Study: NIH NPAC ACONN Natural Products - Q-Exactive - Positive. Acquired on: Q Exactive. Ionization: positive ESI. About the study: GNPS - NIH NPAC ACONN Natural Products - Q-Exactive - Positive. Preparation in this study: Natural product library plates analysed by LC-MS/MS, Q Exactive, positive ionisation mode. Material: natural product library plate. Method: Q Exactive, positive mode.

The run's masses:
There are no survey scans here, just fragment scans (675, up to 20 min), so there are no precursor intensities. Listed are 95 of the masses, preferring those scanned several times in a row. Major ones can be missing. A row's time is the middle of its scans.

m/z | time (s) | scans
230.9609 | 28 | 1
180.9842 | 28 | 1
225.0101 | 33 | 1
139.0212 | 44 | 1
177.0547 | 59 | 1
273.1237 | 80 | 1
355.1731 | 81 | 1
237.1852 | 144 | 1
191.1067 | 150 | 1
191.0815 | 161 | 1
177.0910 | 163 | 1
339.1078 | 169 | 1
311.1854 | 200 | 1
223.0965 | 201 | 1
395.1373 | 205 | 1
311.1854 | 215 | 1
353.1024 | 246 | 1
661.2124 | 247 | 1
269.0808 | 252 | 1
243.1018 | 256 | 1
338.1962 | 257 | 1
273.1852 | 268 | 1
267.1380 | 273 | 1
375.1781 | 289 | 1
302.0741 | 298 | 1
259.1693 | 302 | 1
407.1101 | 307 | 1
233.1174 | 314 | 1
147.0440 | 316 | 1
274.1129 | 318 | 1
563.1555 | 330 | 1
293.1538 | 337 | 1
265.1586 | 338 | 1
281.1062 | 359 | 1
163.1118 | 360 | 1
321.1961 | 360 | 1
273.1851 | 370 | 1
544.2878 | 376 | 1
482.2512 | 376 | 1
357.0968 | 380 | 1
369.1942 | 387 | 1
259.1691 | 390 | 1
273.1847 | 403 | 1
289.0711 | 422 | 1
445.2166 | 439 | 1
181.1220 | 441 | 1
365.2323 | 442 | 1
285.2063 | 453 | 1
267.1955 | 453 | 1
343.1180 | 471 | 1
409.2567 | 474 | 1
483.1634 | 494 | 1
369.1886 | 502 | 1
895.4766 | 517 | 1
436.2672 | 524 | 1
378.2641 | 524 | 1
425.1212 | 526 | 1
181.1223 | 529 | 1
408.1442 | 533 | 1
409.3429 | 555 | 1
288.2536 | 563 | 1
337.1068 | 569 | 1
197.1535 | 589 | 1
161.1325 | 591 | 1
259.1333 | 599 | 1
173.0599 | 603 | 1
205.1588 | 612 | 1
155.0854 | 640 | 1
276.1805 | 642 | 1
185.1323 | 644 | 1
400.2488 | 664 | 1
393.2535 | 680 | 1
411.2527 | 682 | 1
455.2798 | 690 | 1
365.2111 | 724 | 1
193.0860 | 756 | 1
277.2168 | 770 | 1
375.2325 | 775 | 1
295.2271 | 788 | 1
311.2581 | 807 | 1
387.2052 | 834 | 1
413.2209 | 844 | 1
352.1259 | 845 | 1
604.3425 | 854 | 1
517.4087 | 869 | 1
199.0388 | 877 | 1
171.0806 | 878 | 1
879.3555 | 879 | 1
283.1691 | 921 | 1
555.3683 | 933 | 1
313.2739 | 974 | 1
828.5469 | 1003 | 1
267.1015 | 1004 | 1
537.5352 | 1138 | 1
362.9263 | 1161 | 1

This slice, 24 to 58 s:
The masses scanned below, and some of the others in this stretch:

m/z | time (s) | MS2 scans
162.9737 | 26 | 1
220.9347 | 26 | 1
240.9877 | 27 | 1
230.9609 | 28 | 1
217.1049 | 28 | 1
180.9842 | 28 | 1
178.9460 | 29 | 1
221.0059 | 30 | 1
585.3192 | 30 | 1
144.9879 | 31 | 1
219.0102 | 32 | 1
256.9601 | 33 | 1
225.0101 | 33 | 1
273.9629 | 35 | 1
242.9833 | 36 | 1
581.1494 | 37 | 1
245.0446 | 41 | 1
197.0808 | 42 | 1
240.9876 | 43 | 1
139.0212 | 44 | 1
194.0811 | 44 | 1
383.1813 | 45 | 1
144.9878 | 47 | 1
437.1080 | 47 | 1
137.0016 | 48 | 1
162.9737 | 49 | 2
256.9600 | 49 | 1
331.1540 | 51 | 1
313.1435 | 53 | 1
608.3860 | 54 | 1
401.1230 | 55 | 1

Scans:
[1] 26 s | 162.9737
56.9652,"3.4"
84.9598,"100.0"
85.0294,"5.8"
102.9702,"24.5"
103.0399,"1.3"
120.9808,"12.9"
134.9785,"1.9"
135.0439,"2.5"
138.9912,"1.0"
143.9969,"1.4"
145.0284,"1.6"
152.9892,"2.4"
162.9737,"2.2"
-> Likely inorganic or metal-containing ion.

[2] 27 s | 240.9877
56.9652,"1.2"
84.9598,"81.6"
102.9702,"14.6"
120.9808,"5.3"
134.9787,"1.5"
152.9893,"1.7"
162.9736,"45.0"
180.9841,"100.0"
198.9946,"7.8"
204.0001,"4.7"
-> Likely inorganic or metal-containing ion. A better scan would help confirm this.

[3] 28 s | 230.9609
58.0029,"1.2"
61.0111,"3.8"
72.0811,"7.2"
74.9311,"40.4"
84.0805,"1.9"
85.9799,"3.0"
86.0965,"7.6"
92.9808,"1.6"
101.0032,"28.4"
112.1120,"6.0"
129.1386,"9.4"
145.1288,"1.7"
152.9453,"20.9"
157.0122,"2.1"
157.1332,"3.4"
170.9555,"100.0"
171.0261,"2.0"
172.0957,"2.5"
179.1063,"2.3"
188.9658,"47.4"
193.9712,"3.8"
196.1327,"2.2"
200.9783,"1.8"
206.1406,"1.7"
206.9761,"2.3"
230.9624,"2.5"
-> Likely inorganic or metal-containing ion.

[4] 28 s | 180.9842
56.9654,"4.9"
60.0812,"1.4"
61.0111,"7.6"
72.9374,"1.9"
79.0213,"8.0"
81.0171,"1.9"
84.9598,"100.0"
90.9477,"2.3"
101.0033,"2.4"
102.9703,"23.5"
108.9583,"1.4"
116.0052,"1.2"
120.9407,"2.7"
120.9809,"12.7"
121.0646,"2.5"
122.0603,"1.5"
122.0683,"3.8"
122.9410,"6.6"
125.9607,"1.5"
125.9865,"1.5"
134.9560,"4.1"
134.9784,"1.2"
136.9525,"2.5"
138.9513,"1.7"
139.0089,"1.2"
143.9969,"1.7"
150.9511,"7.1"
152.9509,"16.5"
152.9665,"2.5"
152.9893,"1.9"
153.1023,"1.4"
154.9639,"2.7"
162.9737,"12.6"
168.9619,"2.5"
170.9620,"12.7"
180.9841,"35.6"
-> Likely inorganic or metal-containing ion.

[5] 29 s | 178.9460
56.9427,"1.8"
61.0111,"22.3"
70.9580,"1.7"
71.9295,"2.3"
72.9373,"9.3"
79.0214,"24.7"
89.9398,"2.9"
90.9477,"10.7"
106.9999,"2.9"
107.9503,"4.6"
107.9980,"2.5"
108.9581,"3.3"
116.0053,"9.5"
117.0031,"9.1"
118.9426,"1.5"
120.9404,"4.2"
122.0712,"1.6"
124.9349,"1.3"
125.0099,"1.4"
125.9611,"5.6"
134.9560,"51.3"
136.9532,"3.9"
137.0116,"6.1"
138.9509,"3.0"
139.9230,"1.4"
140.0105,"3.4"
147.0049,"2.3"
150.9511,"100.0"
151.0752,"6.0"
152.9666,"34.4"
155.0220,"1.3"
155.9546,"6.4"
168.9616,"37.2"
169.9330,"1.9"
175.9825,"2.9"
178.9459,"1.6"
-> Likely inorganic or metal-containing ion.

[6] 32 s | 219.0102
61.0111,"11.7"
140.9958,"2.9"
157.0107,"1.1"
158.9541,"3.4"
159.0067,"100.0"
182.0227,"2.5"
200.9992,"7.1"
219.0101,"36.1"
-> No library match. Ranked ion formulas (unconfirmed): C6H8ClN4OS+ 0.73; C5H8N4O2PS+ 0.09. Top candidate: [M+H]+ of C6H7ClN4OS. Assuming C6H8ClN4OS+: assigned product ions: 200.9992 C6H6ClN4S+, 159.0067 C4H4ClN4O+, 61.0111 C2H5S+.

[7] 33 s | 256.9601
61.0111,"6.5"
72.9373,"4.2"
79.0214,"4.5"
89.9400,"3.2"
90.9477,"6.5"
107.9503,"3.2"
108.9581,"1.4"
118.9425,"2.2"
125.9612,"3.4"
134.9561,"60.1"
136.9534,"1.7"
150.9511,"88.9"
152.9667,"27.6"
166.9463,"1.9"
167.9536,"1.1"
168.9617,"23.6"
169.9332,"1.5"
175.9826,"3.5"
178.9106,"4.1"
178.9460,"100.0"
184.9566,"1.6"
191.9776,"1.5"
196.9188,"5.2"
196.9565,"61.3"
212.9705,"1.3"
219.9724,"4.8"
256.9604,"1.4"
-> Likely inorganic or metal-containing ion.

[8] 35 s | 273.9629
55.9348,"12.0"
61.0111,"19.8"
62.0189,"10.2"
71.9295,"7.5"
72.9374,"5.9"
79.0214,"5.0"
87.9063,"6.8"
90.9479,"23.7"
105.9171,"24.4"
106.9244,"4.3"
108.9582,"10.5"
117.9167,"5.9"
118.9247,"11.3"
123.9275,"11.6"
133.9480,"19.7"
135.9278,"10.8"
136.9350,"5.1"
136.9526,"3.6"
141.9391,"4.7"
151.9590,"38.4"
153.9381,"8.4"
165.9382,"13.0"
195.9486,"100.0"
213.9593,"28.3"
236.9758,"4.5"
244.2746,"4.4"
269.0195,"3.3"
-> Likely inorganic or metal-containing ion.

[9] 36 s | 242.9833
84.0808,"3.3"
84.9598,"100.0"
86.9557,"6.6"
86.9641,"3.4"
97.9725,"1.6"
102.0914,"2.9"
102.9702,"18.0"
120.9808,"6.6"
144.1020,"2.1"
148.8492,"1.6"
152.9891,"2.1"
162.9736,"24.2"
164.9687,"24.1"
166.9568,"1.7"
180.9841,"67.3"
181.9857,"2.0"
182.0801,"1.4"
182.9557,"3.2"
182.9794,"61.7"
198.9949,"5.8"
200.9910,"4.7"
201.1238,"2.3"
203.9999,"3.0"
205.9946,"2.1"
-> Likely inorganic or metal-containing ion.

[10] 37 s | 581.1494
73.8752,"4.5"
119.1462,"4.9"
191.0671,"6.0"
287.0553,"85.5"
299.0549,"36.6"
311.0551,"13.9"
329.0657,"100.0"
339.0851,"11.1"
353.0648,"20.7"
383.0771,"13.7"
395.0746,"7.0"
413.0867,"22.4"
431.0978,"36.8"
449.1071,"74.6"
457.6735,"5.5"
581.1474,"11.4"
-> Composition C26H29O15+; not identified further.
Peak formulas, by exact mass:
m/z 581.1474 precursor
m/z 449.1071 C21H21O11+
m/z 431.0978 C21H19O10+
m/z 413.0867 C21H17O9+
m/z 383.0771 C20H15O8+
m/z 353.0648 C19H13O7+
m/z 339.0851 C19H15O6+
m/z 329.0657 C17H13O7+
m/z 311.0551 C17H11O6+
m/z 299.0549 C16H11O6+
m/z 287.0553 C15H11O6+

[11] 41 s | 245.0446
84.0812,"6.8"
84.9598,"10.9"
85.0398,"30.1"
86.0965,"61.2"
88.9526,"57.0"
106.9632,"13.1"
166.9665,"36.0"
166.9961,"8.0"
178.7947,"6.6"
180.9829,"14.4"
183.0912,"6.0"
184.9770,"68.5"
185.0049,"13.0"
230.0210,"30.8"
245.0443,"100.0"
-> Likely inorganic or metal-containing ion.

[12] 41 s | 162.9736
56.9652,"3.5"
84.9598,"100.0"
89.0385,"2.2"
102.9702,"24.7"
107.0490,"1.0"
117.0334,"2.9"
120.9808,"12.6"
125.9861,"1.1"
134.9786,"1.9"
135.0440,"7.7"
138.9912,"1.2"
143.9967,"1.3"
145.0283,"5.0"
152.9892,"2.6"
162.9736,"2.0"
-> Likely inorganic or metal-containing ion.

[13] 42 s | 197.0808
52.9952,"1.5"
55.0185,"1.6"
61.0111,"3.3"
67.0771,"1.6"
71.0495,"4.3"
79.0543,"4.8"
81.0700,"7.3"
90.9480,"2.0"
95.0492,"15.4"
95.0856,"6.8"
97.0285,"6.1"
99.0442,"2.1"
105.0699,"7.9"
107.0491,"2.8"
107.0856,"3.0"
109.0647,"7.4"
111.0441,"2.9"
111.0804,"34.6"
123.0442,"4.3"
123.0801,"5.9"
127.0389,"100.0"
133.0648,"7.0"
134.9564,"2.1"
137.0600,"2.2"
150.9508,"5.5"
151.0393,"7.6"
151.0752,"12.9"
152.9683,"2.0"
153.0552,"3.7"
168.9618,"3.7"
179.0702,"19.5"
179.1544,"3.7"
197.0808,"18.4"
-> Likely formula C10H12O4 ([M+H]+, ion C10H13O4+).
Peak formulas, by exact mass:
m/z 197.0808 precursor
m/z 179.0702 C10H11O3+ (H2O lost)
m/z 151.0752 C9H11O2+ (CH2O2 lost)
m/z 151.0393 C8H7O3+ (C2H6O lost)
m/z 133.0648 C9H9O+ (CH2O2 + H2O lost)
m/z 127.0389 C6H7O3+ (C4H6O lost)
m/z 123.0801 C8H11O+ (C2H2O3 lost)
m/z 123.0442 C7H7O2+ (C3H6O2 lost)
m/z 111.0804 C7H11O+ (C3H2O3 lost)
m/z 109.0647 C7H9O+ (C3H4O3 lost)
m/z 105.0699 C8H9+ (C2H4O4 lost)
m/z 97.0285 C5H5O2+
m/z 95.0856 C7H11+
m/z 95.0492 C6H7O+
m/z 81.0700 C6H9+
m/z 79.0543 C6H7+
m/z 71.0495 C4H7O+
Candidates for C10H12O4 [M+H]+, with the chance of each:
0.15 Sweroside aglycone, C=CC1C(O)OC=C2C(=O)OCCC21
0.85 not listed

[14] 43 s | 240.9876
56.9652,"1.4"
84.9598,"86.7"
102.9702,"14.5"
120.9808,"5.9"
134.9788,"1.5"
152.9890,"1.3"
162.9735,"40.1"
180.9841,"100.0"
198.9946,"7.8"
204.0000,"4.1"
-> Likely inorganic or metal-containing ion. A better scan would help confirm this.

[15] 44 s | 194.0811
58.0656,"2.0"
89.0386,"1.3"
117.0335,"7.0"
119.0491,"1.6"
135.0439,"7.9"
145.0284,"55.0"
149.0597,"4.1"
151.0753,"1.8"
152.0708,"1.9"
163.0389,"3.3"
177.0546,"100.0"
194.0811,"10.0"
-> [M+H]+, C10H11NO3, c1cc(O)c(OC)cc1C=CC(N)=O, Ferulamide [level 2] A positional isomer or stereoisomer could give the same spectrum.
Peak formulas, by exact mass:
m/z 194.0811 precursor
m/z 177.0546 C10H9O3+ feruloyl acylium
m/z 163.0389 C9H7O3+ caffeoyl acylium
m/z 152.0708 C8H10NO2+ (C2H2O lost)
m/z 151.0753 C9H11O2+ (HNCO lost)
m/z 149.0597 C9H9O2+ (CH3NO lost)
m/z 145.0284 C9H5O2+
m/z 135.0439 C8H7O2+ (C2H5NO lost)
m/z 119.0491 C8H7O+ (C2H5NO2 lost)
m/z 117.0335 C8H5O+ (C2H7NO2 lost)
m/z 89.0386 C7H5+

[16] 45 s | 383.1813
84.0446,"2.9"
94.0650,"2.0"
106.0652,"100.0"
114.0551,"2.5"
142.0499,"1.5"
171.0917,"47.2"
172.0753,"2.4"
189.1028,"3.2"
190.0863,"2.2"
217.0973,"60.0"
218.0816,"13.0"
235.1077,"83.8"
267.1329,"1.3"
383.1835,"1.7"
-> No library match. Ranked ion formulas (unconfirmed): C18H27N2O7+ 0.83. Assuming C18H27N2O7+: fragments: 235.1077 C12H15N2O3+, 218.0816 C12H12NO3+, 217.0973 C12H13N2O2+, 171.0917 C11H11N2+, 106.0652 C7H8N+.

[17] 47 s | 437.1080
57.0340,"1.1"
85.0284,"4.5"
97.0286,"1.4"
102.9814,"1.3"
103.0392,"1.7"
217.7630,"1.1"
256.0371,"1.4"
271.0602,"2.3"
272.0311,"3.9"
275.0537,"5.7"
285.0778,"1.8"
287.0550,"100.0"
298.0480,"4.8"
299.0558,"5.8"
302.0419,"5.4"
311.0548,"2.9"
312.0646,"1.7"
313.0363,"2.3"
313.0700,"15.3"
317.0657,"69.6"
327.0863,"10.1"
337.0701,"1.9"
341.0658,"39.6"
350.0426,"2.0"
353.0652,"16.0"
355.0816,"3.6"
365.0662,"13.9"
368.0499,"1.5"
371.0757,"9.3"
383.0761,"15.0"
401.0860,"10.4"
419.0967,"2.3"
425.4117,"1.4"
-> Likely formula C20H20O11 ([M+H]+, ion C20H21O11+). Likely class: Benzopyrans.
Peak formulas, by exact mass:
m/z 401.0860 C20H17O9+ (2 H2O lost)
m/z 383.0761 C20H15O8+ (3 H2O lost)
m/z 371.0757 C19H15O8+
m/z 365.0662 C20H13O7+
m/z 353.0652 C19H13O7+
m/z 341.0658 C18H13O7+
m/z 327.0863 C18H15O6+
m/z 317.0657 C16H13O7+
m/z 313.0700 C17H13O6+
m/z 299.0558 C16H11O6+
m/z 287.0550 C15H11O6+
m/z 85.0284 C4H5O2+
Candidates for C20H20O11 [M+H]+, with the chance of each:
0.20 Irisxanthone, COc1c(O)ccc2c(=O)c3c(O)c(C4OC(CO)C(O)C(O)C4O)c(O)cc3oc12
0.09 7-O-Methylmangiferin, COc1cc2c(=O)c3c(O)c(C4OC(CO)C(O)C(O)C4O)c(O)cc3oc2cc1O
0.04 Homomangiferin, COc1cc2oc3cc(O)c(O)cc3c(=O)c2c(O)c1C1OC(CO)C(O)C(O)C1O
0.67 not listed

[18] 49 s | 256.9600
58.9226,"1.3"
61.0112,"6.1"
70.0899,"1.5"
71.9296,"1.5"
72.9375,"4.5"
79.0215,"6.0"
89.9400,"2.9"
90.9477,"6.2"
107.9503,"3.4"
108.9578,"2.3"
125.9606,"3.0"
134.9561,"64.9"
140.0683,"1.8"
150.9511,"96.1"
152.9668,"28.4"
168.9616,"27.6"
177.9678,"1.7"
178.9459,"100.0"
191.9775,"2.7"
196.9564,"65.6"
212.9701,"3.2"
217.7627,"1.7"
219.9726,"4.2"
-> Likely inorganic or metal-containing ion.

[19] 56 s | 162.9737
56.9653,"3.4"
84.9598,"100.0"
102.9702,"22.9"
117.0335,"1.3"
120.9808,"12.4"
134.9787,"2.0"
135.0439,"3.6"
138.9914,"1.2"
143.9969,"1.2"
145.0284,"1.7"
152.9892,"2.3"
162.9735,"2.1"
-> Likely inorganic or metal-containing ion.

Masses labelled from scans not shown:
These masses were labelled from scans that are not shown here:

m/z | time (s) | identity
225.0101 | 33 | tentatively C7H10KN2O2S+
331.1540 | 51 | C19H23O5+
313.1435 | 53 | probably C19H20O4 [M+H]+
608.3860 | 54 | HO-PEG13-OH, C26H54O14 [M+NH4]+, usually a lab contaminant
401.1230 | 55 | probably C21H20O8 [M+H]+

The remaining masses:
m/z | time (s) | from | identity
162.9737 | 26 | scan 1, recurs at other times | probably an inorganic or metal-containing ion (perhaps background, or a peak's tail)
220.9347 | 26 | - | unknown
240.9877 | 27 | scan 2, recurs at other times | probably an inorganic or metal-containing ion (perhaps background, or a peak's tail)
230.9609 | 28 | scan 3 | probably an inorganic or metal-containing ion
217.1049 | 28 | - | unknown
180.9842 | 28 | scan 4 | probably an inorganic or metal-containing ion
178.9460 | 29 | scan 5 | probably an inorganic or metal-containing ion
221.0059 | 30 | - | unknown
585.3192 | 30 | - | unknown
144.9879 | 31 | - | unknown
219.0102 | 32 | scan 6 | unknown
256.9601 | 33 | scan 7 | probably an inorganic or metal-containing ion
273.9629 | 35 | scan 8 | probably an inorganic or metal-containing ion
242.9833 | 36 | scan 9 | probably an inorganic or metal-containing ion
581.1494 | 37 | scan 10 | C26H29O15+
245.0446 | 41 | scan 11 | probably an inorganic or metal-containing ion
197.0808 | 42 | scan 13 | probably C10H12O4 [M+H]+
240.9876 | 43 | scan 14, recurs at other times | probably an inorganic or metal-containing ion (perhaps background, or a peak's tail)
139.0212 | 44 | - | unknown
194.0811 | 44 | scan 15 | putatively Ferulamide, C10H11NO3 [M+H]+
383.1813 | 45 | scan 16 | unknown
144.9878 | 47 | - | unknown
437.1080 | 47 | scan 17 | probably C20H20O11 [M+H]+
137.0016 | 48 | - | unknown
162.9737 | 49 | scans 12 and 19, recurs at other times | probably an inorganic or metal-containing ion (perhaps background, or a peak's tail)
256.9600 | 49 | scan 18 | probably an inorganic or metal-containing ion